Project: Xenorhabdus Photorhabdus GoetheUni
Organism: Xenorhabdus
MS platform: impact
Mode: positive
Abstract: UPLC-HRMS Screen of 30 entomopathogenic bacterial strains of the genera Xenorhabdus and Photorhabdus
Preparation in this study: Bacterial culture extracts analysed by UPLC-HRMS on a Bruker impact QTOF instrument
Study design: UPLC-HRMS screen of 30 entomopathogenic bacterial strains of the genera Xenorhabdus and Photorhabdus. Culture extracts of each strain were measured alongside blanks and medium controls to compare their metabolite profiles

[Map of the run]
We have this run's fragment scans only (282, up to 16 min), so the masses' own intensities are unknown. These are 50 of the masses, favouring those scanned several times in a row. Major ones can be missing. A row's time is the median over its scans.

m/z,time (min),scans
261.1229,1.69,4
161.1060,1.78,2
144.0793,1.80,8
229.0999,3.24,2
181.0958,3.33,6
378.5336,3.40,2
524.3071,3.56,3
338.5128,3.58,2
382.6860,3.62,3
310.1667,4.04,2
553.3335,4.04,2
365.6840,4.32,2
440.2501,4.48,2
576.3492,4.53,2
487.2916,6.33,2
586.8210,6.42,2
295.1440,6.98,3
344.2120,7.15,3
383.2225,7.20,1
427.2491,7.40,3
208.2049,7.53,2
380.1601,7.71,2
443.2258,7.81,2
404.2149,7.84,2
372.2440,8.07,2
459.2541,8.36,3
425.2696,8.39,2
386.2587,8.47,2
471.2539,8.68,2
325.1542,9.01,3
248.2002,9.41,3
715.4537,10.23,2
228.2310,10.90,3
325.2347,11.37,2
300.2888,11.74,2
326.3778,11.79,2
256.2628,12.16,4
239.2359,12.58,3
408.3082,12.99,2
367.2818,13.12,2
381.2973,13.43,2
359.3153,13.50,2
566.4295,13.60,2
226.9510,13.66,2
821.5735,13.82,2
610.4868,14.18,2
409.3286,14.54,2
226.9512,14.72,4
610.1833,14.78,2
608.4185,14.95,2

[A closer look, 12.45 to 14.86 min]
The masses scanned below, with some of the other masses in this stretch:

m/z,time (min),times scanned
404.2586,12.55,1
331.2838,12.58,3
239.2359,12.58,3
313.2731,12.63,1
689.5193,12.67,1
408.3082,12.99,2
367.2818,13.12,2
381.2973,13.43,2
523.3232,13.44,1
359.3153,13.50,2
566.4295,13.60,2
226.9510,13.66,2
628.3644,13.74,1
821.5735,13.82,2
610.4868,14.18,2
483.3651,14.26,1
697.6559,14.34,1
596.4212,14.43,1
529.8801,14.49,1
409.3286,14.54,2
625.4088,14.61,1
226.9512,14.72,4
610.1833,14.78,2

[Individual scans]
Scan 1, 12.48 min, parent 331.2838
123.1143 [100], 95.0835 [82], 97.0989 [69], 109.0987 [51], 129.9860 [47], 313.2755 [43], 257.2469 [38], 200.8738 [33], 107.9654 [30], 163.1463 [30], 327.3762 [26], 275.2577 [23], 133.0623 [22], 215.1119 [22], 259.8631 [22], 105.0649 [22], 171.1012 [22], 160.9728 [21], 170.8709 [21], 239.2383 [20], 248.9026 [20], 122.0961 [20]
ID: Ion formula probably C19H39O4+. Some main peaks are unassigned, so the spectrum may be mixed.

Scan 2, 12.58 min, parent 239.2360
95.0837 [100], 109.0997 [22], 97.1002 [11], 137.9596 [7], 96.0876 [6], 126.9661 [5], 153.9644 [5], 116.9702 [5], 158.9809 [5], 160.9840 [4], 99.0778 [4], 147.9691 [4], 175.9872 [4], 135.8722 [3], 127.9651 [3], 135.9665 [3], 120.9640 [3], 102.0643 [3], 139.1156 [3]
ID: Likely formula C16H30O ([M+H]+, ion C16H31O+). Estimated probability 0.86.
Peaks: m/z 95.0837 C7H11+; m/z 97.1002 C7H13+; m/z 109.0997 C8H13+
Possible structures for C16H30O [M+H]+ (probability): 33% Muscone, CC1CCCCCCCCCCCCC(=O)C1; 5% CC1=CCC(CCC(C)CC(C)CO)C1(C)C; 62% other

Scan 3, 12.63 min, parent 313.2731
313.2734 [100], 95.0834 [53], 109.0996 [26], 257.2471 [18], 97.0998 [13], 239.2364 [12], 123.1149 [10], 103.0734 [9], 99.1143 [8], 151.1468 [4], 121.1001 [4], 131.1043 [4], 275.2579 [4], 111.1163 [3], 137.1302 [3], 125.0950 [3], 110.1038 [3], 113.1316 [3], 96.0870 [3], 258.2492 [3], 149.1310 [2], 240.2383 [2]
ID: Likely the lipid MG 16:0 (C19H38O4, [M+H-H2O]+). Estimated probability 0.72.
Peaks: m/z 95.0834 C7H11+; m/z 97.0998 C7H13+; m/z 99.1143 C7H15+; m/z 103.0734 C5H11O2+; m/z 109.0996 C8H13+; m/z 111.1163 C8H15+; m/z 113.1316 C8H17+; m/z 121.1001 C9H13+; m/z 123.1149 C9H15+; m/z 125.0950 C8H13O+; m/z 131.1043 C7H15O2+; m/z 137.1302 C10H17+; m/z 149.1310 C11H17+; m/z 151.1468 C11H19+; m/z 239.2364 C16H31O+ loss of C3H6O2; m/z 257.2471 C16H33O2+ loss of C3H4O; m/z 275.2579 C16H35O3+ loss of C3H2; m/z 313.2734 precursor

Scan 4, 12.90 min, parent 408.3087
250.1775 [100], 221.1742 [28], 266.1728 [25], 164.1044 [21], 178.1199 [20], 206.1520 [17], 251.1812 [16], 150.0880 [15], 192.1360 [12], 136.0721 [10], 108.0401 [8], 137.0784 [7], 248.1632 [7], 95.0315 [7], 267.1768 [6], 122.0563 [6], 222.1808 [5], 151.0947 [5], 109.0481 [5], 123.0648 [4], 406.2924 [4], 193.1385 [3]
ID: Candidate ion formulas, none certain: C24H42NO4+, score 0.72. If C24H42NO4+: peaks explained: 266.1728 C15H24NO3+, 250.1775 C15H24NO2+, 248.1632 C15H22NO2+, 222.1808 C14H24NO+, 221.1742 C11H25O4+, 206.1520 C13H20NO+, 192.1360 C12H18NO+, 178.1199 C11H16NO+, 164.1044 C10H14NO+, 151.0947 C6H15O4+, 137.0784 C5H13O4+, 123.0648 C4H11O4+, 109.0481 C3H9O4+, 95.0315 C2H7O4+. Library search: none.

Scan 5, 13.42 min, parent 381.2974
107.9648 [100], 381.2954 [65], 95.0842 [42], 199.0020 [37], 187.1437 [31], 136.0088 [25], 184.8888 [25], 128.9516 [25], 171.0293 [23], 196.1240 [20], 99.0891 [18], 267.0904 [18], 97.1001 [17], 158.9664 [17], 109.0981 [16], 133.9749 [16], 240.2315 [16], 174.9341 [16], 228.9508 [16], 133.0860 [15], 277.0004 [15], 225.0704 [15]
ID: The ion is C21H42NaO4+. This ion alone may not settle the call. Some main peaks are unassigned, so the spectrum may be mixed.

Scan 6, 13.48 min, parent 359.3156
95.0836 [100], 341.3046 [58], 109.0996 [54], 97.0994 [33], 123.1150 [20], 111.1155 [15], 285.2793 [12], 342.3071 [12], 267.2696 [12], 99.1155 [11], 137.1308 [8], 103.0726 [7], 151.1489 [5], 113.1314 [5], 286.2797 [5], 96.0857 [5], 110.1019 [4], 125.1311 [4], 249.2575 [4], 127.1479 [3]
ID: Lipid MG 18:0 (C21H42O4, [M+H]+); chains and positions are not fixed. Estimated probability 0.90.
Peaks: m/z 95.0836 C7H11+; m/z 97.0994 C7H13+; m/z 99.1155 C7H15+; m/z 103.0726 C5H11O2+; m/z 109.0996 C8H13+; m/z 111.1155 C8H15+; m/z 113.1314 C8H17+; m/z 123.1150 C9H15+; m/z 125.1311 C9H17+; m/z 137.1308 C10H17+; m/z 285.2793 C18H37O2+ loss of C3H6O2; m/z 341.3046 C21H41O3+ loss of H2O

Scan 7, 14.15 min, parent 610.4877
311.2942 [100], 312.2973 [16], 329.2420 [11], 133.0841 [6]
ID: Tentatively CCCCCCCCCCCCCCCCCC(=O)OCCOCCOCCOCCOCCOCCOCCO or a related isomer (C32H64O9, [M+NH4]+). Estimated probability 0.58. Class: Fatty Acyls.
Peaks: m/z 311.2942 C20H39O2+; m/z 329.2420 C22H33O2+

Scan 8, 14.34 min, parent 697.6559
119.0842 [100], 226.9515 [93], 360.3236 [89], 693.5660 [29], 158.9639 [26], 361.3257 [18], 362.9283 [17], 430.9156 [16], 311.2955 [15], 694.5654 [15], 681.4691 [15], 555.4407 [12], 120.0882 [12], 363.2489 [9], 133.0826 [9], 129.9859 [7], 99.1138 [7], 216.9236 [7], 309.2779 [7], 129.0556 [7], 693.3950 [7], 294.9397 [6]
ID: The ion is C44H86N2NaO2+. This scan alone may not settle the call. Some main peaks are unassigned, so the spectrum may be mixed.

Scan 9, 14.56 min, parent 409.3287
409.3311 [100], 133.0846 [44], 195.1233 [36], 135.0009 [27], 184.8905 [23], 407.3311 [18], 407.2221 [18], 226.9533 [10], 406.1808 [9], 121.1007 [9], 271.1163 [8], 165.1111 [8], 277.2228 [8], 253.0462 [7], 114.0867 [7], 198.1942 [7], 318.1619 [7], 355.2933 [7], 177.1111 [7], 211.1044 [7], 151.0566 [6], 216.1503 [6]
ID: Precursor loses 3 H2O to 355.2933. Small ions: 121.1007 C9H13+. No confident formula. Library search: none.

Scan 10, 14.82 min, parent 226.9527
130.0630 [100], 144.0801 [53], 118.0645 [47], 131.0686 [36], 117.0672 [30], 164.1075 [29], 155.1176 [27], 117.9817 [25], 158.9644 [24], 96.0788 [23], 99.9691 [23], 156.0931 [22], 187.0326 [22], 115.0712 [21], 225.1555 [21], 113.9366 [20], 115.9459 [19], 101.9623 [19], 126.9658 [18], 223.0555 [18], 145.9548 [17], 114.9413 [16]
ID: No confident formula. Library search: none.

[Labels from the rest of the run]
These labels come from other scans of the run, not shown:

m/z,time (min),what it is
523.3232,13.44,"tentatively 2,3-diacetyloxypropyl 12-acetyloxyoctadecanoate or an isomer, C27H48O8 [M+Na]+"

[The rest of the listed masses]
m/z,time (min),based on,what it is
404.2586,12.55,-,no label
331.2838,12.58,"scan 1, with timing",probably [M+H]+ of the molecule that gives 313.2731 (likely MG 16:0)
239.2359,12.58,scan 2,probably C16H30O [M+H]+
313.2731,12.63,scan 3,"likely MG 16:0, C19H38O4 [M+H-H2O]+"
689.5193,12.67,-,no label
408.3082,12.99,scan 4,no label
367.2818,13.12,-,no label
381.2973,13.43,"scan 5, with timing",probably [M+Na]+ of the molecule that gives 359.3153 (MG 18:0)
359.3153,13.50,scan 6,"MG 18:0, C21H42O4 [M+H]+"
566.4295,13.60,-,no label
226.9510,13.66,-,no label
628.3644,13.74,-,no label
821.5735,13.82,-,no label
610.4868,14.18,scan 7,"tentatively CCCCCCCCCCCCCCCCCC(=O)OCCOCCOCCOCCOCCOCCOCCO or an isomer, C32H64O9 [M+NH4]+, usually a lab contaminant"
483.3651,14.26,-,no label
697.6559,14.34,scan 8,probably C44H86N2NaO2+ (the spectrum may be mixed)
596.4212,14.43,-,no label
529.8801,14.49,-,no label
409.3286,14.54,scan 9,no label
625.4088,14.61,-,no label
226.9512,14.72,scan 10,no label
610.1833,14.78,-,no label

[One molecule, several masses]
- At 12.63 min, 2 masses probably come from one molecule, likely MG 16:0 (C19H38O4): 313.2731 [M+H-H2O]+ and 331.2838 [M+H]+.
- At 13.50 min, 2 masses probably come from one molecule, MG 18:0 (C21H42O4): 359.3153 [M+H]+ and 381.2973 [M+Na]+.